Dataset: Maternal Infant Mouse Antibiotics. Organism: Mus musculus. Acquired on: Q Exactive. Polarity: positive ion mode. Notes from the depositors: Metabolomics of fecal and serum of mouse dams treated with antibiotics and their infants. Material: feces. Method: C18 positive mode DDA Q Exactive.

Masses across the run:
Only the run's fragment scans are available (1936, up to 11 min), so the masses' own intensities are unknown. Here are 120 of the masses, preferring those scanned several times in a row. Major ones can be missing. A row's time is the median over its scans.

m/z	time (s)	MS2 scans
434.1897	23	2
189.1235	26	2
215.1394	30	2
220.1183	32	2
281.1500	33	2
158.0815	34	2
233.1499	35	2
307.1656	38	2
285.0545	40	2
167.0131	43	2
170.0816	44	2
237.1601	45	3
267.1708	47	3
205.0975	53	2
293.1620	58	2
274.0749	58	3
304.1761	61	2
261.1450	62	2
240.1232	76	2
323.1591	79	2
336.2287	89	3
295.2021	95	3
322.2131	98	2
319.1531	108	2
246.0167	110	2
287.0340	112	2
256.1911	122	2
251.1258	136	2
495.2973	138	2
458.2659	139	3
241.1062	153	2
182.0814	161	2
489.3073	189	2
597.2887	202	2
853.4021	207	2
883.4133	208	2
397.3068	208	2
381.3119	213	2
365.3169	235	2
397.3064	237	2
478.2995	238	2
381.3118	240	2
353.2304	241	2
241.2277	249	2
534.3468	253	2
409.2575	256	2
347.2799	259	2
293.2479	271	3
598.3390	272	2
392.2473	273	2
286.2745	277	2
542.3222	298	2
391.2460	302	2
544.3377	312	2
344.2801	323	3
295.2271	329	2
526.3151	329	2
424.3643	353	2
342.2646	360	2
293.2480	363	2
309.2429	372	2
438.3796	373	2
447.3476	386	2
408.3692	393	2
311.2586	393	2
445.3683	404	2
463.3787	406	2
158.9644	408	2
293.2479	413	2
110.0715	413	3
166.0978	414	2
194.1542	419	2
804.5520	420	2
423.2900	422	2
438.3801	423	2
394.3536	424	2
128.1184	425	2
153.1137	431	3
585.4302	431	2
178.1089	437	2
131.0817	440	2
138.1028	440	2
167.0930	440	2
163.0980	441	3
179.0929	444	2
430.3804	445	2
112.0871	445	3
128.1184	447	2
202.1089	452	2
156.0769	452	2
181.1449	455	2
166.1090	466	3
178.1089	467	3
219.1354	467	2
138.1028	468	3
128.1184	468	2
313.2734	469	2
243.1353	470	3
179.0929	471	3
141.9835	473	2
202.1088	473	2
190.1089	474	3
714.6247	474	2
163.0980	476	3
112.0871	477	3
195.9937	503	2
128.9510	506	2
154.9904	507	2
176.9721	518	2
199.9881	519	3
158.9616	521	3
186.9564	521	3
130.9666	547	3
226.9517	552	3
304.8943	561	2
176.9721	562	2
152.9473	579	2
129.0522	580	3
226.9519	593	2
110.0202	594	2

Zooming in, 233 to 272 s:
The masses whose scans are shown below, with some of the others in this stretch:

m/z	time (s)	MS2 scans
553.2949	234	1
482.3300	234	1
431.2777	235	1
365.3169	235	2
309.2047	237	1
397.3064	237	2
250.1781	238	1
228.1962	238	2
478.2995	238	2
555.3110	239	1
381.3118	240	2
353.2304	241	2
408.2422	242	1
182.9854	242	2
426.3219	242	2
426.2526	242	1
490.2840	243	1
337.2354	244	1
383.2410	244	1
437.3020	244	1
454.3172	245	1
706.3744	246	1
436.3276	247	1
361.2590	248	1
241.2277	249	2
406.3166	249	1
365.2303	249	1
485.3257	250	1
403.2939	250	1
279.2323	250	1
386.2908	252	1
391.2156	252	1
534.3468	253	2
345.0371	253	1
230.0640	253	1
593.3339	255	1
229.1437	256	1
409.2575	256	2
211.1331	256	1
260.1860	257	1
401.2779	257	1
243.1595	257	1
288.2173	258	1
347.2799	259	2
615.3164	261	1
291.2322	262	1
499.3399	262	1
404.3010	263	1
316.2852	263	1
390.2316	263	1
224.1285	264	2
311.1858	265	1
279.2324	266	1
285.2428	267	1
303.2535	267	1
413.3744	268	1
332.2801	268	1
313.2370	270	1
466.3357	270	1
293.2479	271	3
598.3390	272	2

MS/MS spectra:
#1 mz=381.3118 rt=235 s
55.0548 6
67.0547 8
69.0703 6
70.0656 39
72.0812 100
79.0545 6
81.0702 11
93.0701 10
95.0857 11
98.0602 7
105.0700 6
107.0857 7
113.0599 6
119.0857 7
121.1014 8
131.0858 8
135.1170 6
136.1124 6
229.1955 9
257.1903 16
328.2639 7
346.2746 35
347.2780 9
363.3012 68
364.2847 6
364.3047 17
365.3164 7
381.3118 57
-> Composition C22H41N2O3+; not identified further. Confidence 0.92.
Fragment ions:
381.3118 C22H41N2O3+ (precursor)
364.2847 C22H38NO3+ (NH3 lost)
363.3012 C22H39N2O2+ (H2O lost)
346.2746 C22H36NO2+ (H2O + NH3 lost)
328.2639 C22H34NO+ (2 H2O + NH3 lost)
136.1124 C9H14N+
135.1170 C10H15+
131.0858 C10H11+
119.0857 C9H11+
113.0599 C6H9O2+
107.0857 C8H11+
105.0700 C8H9+
98.0602 C5H8NO+
95.0857 C7H11+
93.0701 C7H9+
81.0702 C6H9+
79.0545 C6H7+
72.0812 C4H10N+
70.0656 C4H8N+
69.0703 C5H9+
67.0547 C5H7+
55.0548 C4H7+

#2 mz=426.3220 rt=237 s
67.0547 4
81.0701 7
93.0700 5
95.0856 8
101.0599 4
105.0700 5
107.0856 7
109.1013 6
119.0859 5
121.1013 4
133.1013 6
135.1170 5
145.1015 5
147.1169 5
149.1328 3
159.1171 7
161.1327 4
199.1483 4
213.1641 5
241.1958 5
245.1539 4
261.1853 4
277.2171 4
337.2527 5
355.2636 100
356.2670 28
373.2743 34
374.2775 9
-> Tentative: cholic acid (C24H40O5, [M+NH4]+), CC(CCC(=O)O)C1CCC2C3C(O)CC4CC(O)CCC4(C)C3CC(O)C12C, or a close isomer. (Lipids and lipid-like molecules > Steroids and steroid derivatives).
Fragment ions:
373.2743 C24H37O3+ (2 H2O + NH3 lost)
355.2636 C24H35O2+
337.2527 C24H33O+
213.1641 C16H21+
199.1483 C15H19+
161.1327 C12H17+
159.1171 C12H15+
147.1169 C11H15+
145.1015 C11H13+
135.1170 C10H15+
133.1013 C10H13+
119.0859 C9H11+
107.0856 C8H11+
105.0700 C8H9+
101.0599 C5H9O2+
95.0856 C7H11+
93.0700 C7H9+
81.0701 C6H9+

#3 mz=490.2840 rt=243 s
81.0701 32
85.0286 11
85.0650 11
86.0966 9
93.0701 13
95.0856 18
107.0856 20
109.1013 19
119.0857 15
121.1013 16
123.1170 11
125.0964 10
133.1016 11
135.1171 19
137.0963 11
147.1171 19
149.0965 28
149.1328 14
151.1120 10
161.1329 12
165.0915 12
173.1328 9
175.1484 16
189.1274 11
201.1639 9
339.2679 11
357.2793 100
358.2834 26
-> Composition C24H44NO7S+; not identified further. Confidence 0.90.
Fragment ions:
201.1639 C15H21+
189.1274 C13H17O+
175.1484 C13H19+
173.1328 C13H17+
165.0915 C10H13O2+
161.1329 C12H17+
151.1120 C10H15O+
149.1328 C11H17+
149.0965 C10H13O+
147.1171 C11H15+
137.0963 C9H13O+
135.1171 C10H15+
133.1016 C10H13+
125.0964 C8H13O+
123.1170 C9H15+
119.0857 C9H11+
109.1013 C8H13+
107.0856 C8H11+
95.0856 C7H11+
93.0701 C7H9+
85.0650 C5H9O+
85.0286 C4H5O2+
81.0701 C6H9+

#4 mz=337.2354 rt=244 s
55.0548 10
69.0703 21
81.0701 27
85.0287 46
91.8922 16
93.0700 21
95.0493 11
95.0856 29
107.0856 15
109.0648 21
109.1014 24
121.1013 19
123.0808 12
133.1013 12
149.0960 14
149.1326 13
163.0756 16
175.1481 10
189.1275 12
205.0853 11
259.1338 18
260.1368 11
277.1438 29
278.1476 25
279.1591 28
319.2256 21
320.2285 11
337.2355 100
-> Best ion formula, uncertain: C18H34NaO4+. The call may need more than this one scan. Confidence 0.65.
Fragment ions:
337.2355 C18H34NaO4+ (precursor)
319.2256 C18H32NaO3+ (H2O lost)
175.1481 C13H19+
149.1326 C11H17+
149.0960 C10H13O+
133.1013 C10H13+
123.0808 C8H11O+
109.1014 C8H13+
109.0648 C7H9O+
107.0856 C8H11+
95.0856 C7H11+
95.0493 C6H7O+
93.0700 C7H9+
85.0287 C4H5O2+
81.0701 C6H9+
69.0703 C5H9+
55.0548 C4H7+

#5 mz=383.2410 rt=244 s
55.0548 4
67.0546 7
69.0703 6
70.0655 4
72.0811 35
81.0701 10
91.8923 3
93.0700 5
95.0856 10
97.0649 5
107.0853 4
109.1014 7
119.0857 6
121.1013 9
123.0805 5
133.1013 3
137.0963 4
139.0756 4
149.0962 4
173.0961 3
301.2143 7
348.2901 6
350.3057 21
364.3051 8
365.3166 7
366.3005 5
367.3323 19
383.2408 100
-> Small ions: 173.0961 C12H13O+, 149.0962 C10H13O+, 139.0756 C8H11O2+, 137.0963 C9H13O+, 133.1013 C10H13+, 123.0805 C8H11O+, 119.0857 C9H11+, 109.1014 C8H13+, 107.0853 C8H11+, 97.0649 C6H9O+, 95.0856 C7H11+, 93.0700 C7H9+, 81.0701 C6H9+, 72.0811 C4H10N+, 70.0655 C4H8N+, 69.0703 C5H9+, 67.0546 C5H7+.

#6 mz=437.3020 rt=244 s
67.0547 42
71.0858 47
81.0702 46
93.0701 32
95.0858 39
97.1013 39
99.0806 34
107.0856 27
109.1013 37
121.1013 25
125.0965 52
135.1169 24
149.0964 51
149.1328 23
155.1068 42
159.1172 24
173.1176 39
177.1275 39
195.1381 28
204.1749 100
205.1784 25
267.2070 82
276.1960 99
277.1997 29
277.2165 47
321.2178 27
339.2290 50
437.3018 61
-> Best ion formula, uncertain: C24H41N2O5+. Another ion of the same compound would help confirm this. Confidence 0.80.
Fragment ions:
437.3018 C24H41N2O5+ (precursor)
339.2290 C18H31N2O4+ (C6H10O lost)
321.2178 C18H29N2O3+
277.2165 C18H29O2+
276.1960 C17H26NO2+
267.2070 C15H27N2O2+
204.1749 C14H22N+
195.1381 C12H19O2+
177.1275 C12H17O+
173.1176 C9H17O3+
159.1172 C12H15+
155.1068 C9H15O2+
149.1328 C11H17+
149.0964 C10H13O+
135.1169 C10H15+
125.0965 C8H13O+
109.1013 C8H13+
107.0856 C8H11+
99.0806 C6H11O+
97.1013 C7H13+
95.0858 C7H11+
93.0701 C7H9+
81.0702 C6H9+
71.0858 C5H11+
67.0547 C5H7+

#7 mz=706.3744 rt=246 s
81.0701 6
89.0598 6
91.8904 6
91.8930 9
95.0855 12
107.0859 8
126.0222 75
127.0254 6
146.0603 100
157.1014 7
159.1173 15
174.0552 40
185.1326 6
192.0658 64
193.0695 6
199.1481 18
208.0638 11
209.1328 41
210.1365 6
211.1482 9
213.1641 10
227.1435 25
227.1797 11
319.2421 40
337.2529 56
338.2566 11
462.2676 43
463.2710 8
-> Best ion formula, uncertain: C36H56N3O9S+. Confidence 0.56.
Fragment ions:
462.2676 C26H40NO4S+
227.1797 C17H23+
227.1435 C16H19O+
213.1641 C16H21+
211.1482 C16H19+
208.0638 C7H14NO4S+
199.1481 C15H19+
192.0658 C10H10NO3+
185.1326 C14H17+
174.0552 C10H8NO2+
159.1173 C12H15+
157.1014 C12H13+
146.0603 C9H8NO+
126.0222 C2H8NO3S+
107.0859 C8H11+
95.0855 C7H11+
81.0701 C6H9+

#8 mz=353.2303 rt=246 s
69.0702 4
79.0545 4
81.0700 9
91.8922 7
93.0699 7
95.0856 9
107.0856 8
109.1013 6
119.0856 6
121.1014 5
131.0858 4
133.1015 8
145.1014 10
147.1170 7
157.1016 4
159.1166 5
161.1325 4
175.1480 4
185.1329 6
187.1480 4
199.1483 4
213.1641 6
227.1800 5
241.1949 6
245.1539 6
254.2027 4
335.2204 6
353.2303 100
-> Best ion formula, uncertain: C18H34NaO5+. Confidence 0.76.
Fragment ions:
353.2303 C18H34NaO5+ (precursor)
335.2204 C18H32NaO4+ (H2O lost)
227.1800 C17H23+
213.1641 C16H21+
199.1483 C15H19+
187.1480 C14H19+
185.1329 C14H17+
175.1480 C13H19+
161.1325 C12H17+
159.1166 C12H15+
157.1016 C12H13+
147.1170 C11H15+
145.1014 C11H13+
133.1015 C10H13+
131.0858 C10H11+
119.0856 C9H11+
109.1013 C8H13+
107.0856 C8H11+
95.0856 C7H11+
93.0699 C7H9+
81.0700 C6H9+
79.0545 C6H7+
69.0702 C5H9+

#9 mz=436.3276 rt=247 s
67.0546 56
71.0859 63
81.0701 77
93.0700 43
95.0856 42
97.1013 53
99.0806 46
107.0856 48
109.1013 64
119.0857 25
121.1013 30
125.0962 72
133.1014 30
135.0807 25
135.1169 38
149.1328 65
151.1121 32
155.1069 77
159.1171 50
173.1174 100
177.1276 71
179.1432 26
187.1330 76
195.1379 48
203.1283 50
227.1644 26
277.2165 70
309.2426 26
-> Likely formula C22H42O7 ([M+NH4]+, ion C22H46NO7+). Confidence 0.85.
Fragment ions:
309.2426 C19H33O3+
227.1644 C13H23O3+
203.1283 C10H19O4+
195.1379 C12H19O2+
187.1330 C10H19O3+
179.1432 C12H19O+
177.1276 C12H17O+
173.1174 C9H17O3+
159.1171 C12H15+
155.1069 C9H15O2+
151.1121 C10H15O+
149.1328 C11H17+
135.1169 C10H15+
135.0807 C9H11O+
133.1014 C10H13+
125.0962 C8H13O+
119.0857 C9H11+
109.1013 C8H13+
107.0856 C8H11+
99.0806 C6H11O+
97.1013 C7H13+
95.0856 C7H11+
93.0700 C7H9+
81.0701 C6H9+
71.0859 C5H11+
67.0546 C5H7+

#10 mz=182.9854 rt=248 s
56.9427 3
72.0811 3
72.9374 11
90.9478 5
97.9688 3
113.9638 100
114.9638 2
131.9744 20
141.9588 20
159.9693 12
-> Reads as inorganic or metal-containing ion. Confidence 0.80.

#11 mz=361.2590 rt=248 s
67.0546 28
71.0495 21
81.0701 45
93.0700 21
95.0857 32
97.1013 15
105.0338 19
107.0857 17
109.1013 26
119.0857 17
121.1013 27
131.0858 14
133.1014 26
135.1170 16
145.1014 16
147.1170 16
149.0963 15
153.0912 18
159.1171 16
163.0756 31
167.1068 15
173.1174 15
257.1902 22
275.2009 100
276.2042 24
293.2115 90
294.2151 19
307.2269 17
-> Tentatively the lipid FA 18:1;O4 methyl ester (C19H36O6, [M+H]+). Confidence 0.58.
Fragment ions:
307.2269 C19H31O3+ (3 H2O lost)
293.2115 C18H29O3+
275.2009 C18H27O2+
257.1902 C18H25O+
173.1174 C9H17O3+
167.1068 C10H15O2+
163.0756 C10H11O2+
159.1171 C12H15+
153.0912 C9H13O2+
149.0963 C10H13O+
147.1170 C11H15+
145.1014 C11H13+
135.1170 C10H15+
133.1014 C10H13+
131.0858 C10H11+
119.0857 C9H11+
109.1013 C8H13+
107.0857 C8H11+
105.0338 C7H5O+
97.1013 C7H13+
95.0857 C7H11+
93.0700 C7H9+
81.0701 C6H9+
71.0495 C4H7O+
67.0546 C5H7+

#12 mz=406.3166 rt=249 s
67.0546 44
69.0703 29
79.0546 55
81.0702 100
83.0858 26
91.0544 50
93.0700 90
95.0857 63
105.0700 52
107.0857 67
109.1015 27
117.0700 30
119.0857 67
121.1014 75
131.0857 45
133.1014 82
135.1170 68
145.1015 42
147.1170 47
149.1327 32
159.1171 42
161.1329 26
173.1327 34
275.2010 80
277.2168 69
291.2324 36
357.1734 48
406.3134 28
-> Ranked ion formulas (unconfirmed): C21H44NO6+, score 0.78. If right, neutral C21H40O6, [M+NH4]+. Under C21H44NO6+: peaks explained: 291.2324 C19H31O2+, 277.2168 C18H29O2+, 275.2010 C18H27O2+, 173.1327 C13H17+, 161.1329 C12H17+, 159.1171 C12H15+, 149.1327 C11H17+, 147.1170 C11H15+, 145.1015 C11H13+, 135.1170 C10H15+, 133.1014 C10H13+, 131.0857 C10H11+, 119.0857 C9H11+, 117.0700 C9H9+, 109.1015 C8H13+, 107.0857 C8H11+, 105.0700 C8H9+, 95.0857 C7H11+, 93.0700 C7H9+, 91.0544 C7H7+, 83.0858 C6H11+, 81.0702 C6H9+, 79.0546 C6H7+, 69.0703 C5H9+, 67.0546 C5H7+.

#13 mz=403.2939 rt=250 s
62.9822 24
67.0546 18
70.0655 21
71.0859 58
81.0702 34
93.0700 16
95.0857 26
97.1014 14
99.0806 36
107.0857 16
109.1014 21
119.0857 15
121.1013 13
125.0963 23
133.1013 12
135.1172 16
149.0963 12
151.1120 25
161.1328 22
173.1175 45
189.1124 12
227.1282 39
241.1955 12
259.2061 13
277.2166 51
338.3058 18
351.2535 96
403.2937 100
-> Composition C22H40N2NaO3+; not identified further. Another ion of the same compound would help confirm this. Confidence 0.92.
Fragment ions:
403.2937 C22H40N2NaO3+ (precursor)
338.3058 C21H40NO2+ (CNNaO lost)
277.2166 C18H29O2+
259.2061 C18H27O+
173.1175 C9H17O3+
161.1328 C12H17+
151.1120 C10H15O+
149.0963 C10H13O+
135.1172 C10H15+
133.1013 C10H13+
125.0963 C8H13O+
119.0857 C9H11+
109.1014 C8H13+
107.0857 C8H11+
99.0806 C6H11O+
97.1014 C7H13+
95.0857 C7H11+
93.0700 C7H9+
81.0702 C6H9+
71.0859 C5H11+
70.0655 C4H8N+
67.0546 C5H7+

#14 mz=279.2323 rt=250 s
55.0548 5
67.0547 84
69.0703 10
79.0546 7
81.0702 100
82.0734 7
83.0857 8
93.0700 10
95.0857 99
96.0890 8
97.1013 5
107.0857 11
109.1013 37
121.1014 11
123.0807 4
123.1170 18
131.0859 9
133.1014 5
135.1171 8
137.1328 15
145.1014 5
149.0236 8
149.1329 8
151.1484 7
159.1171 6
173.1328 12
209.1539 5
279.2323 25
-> Composition C18H31O2+; not identified further. Confidence 1.00.
Fragment ions:
279.2323 C18H31O2+ (precursor)
209.1539 C13H21O2+ (C5H10 lost)
151.1484 C11H19+
149.1329 C11H17+
145.1014 C11H13+
137.1328 C10H17+
135.1171 C10H15+
133.1014 C10H13+
131.0859 C10H11+
123.1170 C9H15+
123.0807 C8H11O+
109.1013 C8H13+
107.0857 C8H11+
97.1013 C7H13+
95.0857 C7H11+
93.0700 C7H9+
83.0857 C6H11+
81.0702 C6H9+
79.0546 C6H7+
69.0703 C5H9+
67.0547 C5H7+
55.0548 C4H7+

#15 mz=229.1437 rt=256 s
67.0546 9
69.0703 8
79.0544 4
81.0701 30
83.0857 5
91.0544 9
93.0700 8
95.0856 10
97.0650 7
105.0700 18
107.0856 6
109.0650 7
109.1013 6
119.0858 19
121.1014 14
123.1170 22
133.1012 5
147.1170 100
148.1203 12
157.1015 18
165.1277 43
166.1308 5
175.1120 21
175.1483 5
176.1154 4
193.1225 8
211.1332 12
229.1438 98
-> Level 3: C12H20O4 | [M+H]+ | FA 12:2;O2 or isomer. The places of the oxygens and of any double bond are not determined.
Fragment ions:
229.1438 C12H21O4+ (precursor)
193.1225 C12H17O2+ (2 H2O lost)
175.1120 C12H15O+ (3 H2O lost)
165.1277 C11H17O+ (CH2O2 + H2O lost)
157.1015 C12H13+
147.1170 C11H15+
133.1012 C10H13+
123.1170 C9H15+
119.0858 C9H11+
109.1013 C8H13+
109.0650 C7H9O+
107.0856 C8H11+
105.0700 C8H9+
97.0650 C6H9O+
95.0856 C7H11+
93.0700 C7H9+
91.0544 C7H7+
83.0857 C6H11+
81.0701 C6H9+
79.0544 C6H7+
69.0703 C5H9+
67.0546 C5H7+

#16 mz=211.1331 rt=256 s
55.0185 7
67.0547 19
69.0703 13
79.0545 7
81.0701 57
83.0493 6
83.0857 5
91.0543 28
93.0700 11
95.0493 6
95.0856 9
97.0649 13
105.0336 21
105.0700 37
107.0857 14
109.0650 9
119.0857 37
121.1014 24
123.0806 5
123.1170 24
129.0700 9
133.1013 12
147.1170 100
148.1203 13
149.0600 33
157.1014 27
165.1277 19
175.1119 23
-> Appears at about the same time as scan 15, and together they fit one molecule, C12H20O4, as [M+H]+ there and [M+H-H2O]+ here. So this ion is probably C12H19O3+.
Fragment ions:
175.1119 C12H15O+ (2 H2O lost)
165.1277 C11H17O+ (CH2O2 lost)
157.1014 C12H13+ (3 H2O lost)
149.0600 C9H9O2+
147.1170 C11H15+ (CH2O2 + H2O lost)
133.1013 C10H13+ (C2H6O3 lost)
129.0700 C10H9+
123.1170 C9H15+ (C3H4O3 lost)
123.0806 C8H11O+ (C4H8O2 lost)
119.0857 C9H11+ (C3H8O3 lost)
109.0650 C7H9O+
107.0857 C8H11+
105.0700 C8H9+
105.0336 C7H5O+
97.0649 C6H9O+
95.0856 C7H11+
95.0493 C6H7O+
93.0700 C7H9+
91.0543 C7H7+
83.0857 C6H11+
83.0493 C5H7O+
81.0701 C6H9+
79.0545 C6H7+
69.0703 C5H9+
67.0547 C5H7+
55.0185 C3H3O+

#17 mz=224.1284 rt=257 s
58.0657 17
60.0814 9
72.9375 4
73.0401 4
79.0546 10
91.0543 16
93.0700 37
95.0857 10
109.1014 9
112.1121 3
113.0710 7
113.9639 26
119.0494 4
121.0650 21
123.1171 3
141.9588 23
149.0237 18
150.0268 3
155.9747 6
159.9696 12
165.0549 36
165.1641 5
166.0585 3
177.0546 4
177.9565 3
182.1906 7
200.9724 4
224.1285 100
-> Composition C12H18NO3+; not identified further. Confidence 1.00.
Fragment ions:
224.1285 C12H18NO3+ (precursor)
165.0549 C9H9O3+ (C3H9N lost)
123.1171 C9H15+
121.0650 C8H9O+
119.0494 C8H7O+
112.1121 C7H14N+
109.1014 C8H13+
95.0857 C7H11+
93.0700 C7H9+
91.0543 C7H7+
79.0546 C6H7+
60.0814 C3H10N+
58.0657 C3H8N+

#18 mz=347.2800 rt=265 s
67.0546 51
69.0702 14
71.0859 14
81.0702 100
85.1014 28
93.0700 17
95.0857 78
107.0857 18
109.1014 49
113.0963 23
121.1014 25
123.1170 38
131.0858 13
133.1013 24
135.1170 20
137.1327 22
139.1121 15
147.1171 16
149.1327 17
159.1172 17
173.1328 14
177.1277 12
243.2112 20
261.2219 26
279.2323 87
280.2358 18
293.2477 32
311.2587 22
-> Likely formula C19H38O5 ([M+H]+, ion C19H39O5+). Confidence 0.98. Class: Fatty Acyls.
Fragment ions:
311.2587 C19H35O3+ (2 H2O lost)
293.2477 C19H33O2+ (3 H2O lost)
279.2323 C18H31O2+
261.2219 C18H29O+
243.2112 C18H27+
177.1277 C12H17O+
173.1328 C13H17+
159.1172 C12H15+
149.1327 C11H17+
147.1171 C11H15+
139.1121 C9H15O+
137.1327 C10H17+
135.1170 C10H15+
133.1013 C10H13+
131.0858 C10H11+
123.1170 C9H15+
113.0963 C7H13O+
109.1014 C8H13+
107.0857 C8H11+
95.0857 C7H11+
93.0700 C7H9+
85.1014 C6H13+
81.0702 C6H9+
71.0859 C5H11+
69.0702 C5H9+
67.0546 C5H7+

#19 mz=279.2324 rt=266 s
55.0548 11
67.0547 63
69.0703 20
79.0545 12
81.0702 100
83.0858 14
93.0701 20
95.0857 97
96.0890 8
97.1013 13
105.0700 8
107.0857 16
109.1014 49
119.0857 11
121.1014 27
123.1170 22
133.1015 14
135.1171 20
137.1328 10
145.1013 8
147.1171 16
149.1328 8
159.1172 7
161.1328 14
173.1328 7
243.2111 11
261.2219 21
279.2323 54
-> Composition C18H31O2+; not identified further. Confidence 1.00. Class: Fatty Acyls.
Fragment ions:
279.2323 C18H31O2+ (precursor)
261.2219 C18H29O+ (H2O lost)
243.2111 C18H27+ (2 H2O lost)
161.1328 C12H17+
149.1328 C11H17+
147.1171 C11H15+
145.1013 C11H13+
137.1328 C10H17+
135.1171 C10H15+
133.1015 C10H13+
123.1170 C9H15+
119.0857 C9H11+
109.1014 C8H13+
107.0857 C8H11+
105.0700 C8H9+
97.1013 C7H13+
95.0857 C7H11+
93.0701 C7H9+
83.0858 C6H11+
81.0702 C6H9+
79.0545 C6H7+
69.0703 C5H9+
67.0547 C5H7+
55.0548 C4H7+

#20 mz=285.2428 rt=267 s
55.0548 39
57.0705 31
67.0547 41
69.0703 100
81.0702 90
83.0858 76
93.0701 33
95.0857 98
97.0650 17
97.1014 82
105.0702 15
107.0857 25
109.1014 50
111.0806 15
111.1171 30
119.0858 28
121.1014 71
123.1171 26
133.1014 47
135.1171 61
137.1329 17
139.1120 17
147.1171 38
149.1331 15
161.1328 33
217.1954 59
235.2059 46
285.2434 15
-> Composition C17H33O3+; not identified further. Confidence 1.00. Class: Fatty Acyls.
Fragment ions:
285.2434 C17H33O3+ (precursor)
235.2059 C16H27O+
217.1954 C16H25+
149.1331 C11H17+
147.1171 C11H15+
139.1120 C9H15O+
137.1329 C10H17+
135.1171 C10H15+
133.1014 C10H13+
123.1171 C9H15+
119.0858 C9H11+
111.1171 C8H15+
111.0806 C7H11O+
109.1014 C8H13+
107.0857 C8H11+
105.0702 C8H9+
97.1014 C7H13+
97.0650 C6H9O+
95.0857 C7H11+
93.0701 C7H9+
83.0858 C6H11+
81.0702 C6H9+
69.0703 C5H9+
67.0547 C5H7+
57.0705 C4H9+
55.0548 C4H7+

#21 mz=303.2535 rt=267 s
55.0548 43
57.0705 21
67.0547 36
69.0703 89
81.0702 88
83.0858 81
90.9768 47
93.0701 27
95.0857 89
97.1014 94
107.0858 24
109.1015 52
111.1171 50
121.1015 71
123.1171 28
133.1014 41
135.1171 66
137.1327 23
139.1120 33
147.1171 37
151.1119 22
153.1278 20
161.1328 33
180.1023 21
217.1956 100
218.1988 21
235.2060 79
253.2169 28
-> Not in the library, but it fragments like Nephrosteranic acid (CCCCCCCCCCCC1OC(=O)C(C)C1C(=O)O) offset by +4.0313 = +H4. That gives C17H34O4 ([M+H]+). Treat the relationship as a lead only.
Fragment ions:
235.2060 C16H27O+
217.1956 C16H25+
161.1328 C12H17+
151.1119 C10H15O+
147.1171 C11H15+
137.1327 C10H17+
135.1171 C10H15+
133.1014 C10H13+
123.1171 C9H15+
111.1171 C8H15+
109.1015 C8H13+
107.0858 C8H11+
97.1014 C7H13+
95.0857 C7H11+
93.0701 C7H9+
83.0858 C6H11+
81.0702 C6H9+
69.0703 C5H9+
67.0547 C5H7+
57.0705 C4H9+
55.0548 C4H7+

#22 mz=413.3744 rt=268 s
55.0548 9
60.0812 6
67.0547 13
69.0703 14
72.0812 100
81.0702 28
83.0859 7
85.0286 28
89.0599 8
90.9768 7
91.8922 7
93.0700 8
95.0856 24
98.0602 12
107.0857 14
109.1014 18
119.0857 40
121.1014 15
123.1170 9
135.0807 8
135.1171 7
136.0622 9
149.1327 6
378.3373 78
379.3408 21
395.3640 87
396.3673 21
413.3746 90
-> Likely formula C24H48N2O3 ([M+H]+, ion C24H49N2O3+). Confidence 0.73.
Fragment ions:
413.3746 C24H49N2O3+ (precursor)
395.3640 C24H47N2O2+ (H2O lost)
378.3373 C24H44NO2+ (H2O + NH3 lost)
149.1327 C11H17+
135.1171 C10H15+
135.0807 C9H11O+
123.1170 C9H15+
119.0857 C9H11+
109.1014 C8H13+
107.0857 C8H11+
98.0602 C5H8NO+
95.0856 C7H11+
93.0700 C7H9+
85.0286 C4H5O2+
83.0859 C6H11+
81.0702 C6H9+
72.0812 C4H10N+
69.0703 C5H9+
67.0547 C5H7+
60.0812 C3H10N+
55.0548 C4H7+

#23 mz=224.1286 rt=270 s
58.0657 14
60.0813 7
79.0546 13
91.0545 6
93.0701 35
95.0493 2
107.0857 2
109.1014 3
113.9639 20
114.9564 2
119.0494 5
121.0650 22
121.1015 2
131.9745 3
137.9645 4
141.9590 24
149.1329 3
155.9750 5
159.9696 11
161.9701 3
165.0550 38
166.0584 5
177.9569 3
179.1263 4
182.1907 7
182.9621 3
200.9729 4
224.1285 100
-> Composition C12H18NO3+; not identified further. Confidence 1.00.
Fragment ions:
224.1285 C12H18NO3+ (precursor)
165.0550 C9H9O3+ (C3H9N lost)
149.1329 C11H17+ (CHNO3 lost)
121.0650 C8H9O+
119.0494 C8H7O+
109.1014 C8H13+
107.0857 C8H11+
95.0493 C6H7O+
93.0701 C7H9+
91.0545 C7H7+
79.0546 C6H7+
60.0813 C3H10N+
58.0657 C3H8N+

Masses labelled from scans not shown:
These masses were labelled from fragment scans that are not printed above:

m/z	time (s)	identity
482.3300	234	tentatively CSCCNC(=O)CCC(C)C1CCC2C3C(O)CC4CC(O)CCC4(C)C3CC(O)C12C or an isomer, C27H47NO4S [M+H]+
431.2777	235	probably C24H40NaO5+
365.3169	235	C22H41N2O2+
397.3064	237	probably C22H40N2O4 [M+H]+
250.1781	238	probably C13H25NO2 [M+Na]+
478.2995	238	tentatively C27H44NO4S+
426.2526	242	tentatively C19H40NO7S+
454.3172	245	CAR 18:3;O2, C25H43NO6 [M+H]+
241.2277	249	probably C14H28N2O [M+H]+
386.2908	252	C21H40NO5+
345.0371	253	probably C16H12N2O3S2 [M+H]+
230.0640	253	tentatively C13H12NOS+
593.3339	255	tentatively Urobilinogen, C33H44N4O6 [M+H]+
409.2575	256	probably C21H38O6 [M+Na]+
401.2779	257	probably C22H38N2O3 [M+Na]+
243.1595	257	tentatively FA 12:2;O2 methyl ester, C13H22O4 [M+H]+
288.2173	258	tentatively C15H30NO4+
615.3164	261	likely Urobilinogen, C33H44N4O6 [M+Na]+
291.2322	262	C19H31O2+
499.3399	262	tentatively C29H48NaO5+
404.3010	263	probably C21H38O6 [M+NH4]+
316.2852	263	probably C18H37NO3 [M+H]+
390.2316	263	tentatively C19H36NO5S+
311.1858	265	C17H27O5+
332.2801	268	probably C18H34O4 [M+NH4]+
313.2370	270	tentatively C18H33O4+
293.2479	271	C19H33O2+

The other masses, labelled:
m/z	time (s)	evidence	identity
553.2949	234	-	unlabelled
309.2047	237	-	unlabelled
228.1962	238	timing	probably [M+H]+ of the molecule that gives 250.1781 (C13H25NO2)
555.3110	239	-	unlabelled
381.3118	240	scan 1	C22H41N2O3+
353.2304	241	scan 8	tentatively C18H34NaO5+
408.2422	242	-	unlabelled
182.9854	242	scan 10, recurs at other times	probably an inorganic or metal-containing ion (perhaps background, or a peak's tail)
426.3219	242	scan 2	tentatively cholic acid or an isomer, C24H40O5 [M+NH4]+
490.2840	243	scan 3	C24H44NO7S+
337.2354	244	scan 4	tentatively C18H34NaO4+
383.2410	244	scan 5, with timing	probably [M+Na]+ of the molecule that gives 361.2590 (tentatively FA 18:1;O4 methyl ester)
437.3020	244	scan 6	tentatively C24H41N2O5+
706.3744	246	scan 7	tentatively C36H56N3O9S+
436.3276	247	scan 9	probably C22H42O7 [M+NH4]+
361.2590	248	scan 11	tentatively FA 18:1;O4 methyl ester, C19H36O6 [M+H]+
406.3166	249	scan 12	unlabelled
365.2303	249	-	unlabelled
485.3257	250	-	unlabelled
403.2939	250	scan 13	probably C22H40N2NaO3+
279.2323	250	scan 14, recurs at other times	C18H31O2+ (perhaps background, or a peak's tail)
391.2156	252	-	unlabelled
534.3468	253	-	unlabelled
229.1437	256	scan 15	tentatively FA 12:2;O2 or an isomer, C12H20O4 [M+H]+
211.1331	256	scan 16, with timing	probably [M+H-H2O]+ of the molecule that gives 229.1437 (tentatively FA 12:2;O2 or an isomer)
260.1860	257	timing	probably [M+NH4]+ of the molecule that gives 243.1595 (tentatively FA 12:2;O2 methyl ester)
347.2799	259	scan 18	probably C19H38O5 [M+H]+
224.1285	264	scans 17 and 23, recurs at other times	C12H18NO3+ (perhaps background, or a peak's tail)
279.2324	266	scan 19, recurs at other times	C18H31O2+ (perhaps background, or a peak's tail)
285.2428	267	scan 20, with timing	probably [M+H-H2O]+ of the molecule that gives 303.2535 (C17H34O4)
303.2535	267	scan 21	probably C17H34O4 [M+H]+
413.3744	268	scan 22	probably C24H48N2O3 [M+H]+
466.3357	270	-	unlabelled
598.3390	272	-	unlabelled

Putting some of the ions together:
- At 238 s, 2 masses probably come from one molecule, C13H25NO2: 250.1781 [M+Na]+ and 228.1962 [M+H]+.
- At 248 s, 2 masses probably come from one molecule, tentatively FA 18:1;O4 methyl ester (C19H36O6): 361.2590 [M+H]+ and 383.2410 [M+Na]+.
- At 256 s, 2 masses probably come from one molecule, tentatively FA 12:2;O2 or an isomer (C12H20O4): 229.1437 [M+H]+ and 211.1331 [M+H-H2O]+.
- At 257 s, 2 masses probably come from one molecule, tentatively FA 12:2;O2 methyl ester (C13H22O4): 243.1595 [M+H]+ and 260.1860 [M+NH4]+.
- At 267 s, 2 masses probably come from one molecule, C17H34O4: 303.2535 [M+H]+ and 285.2428 [M+H-H2O]+.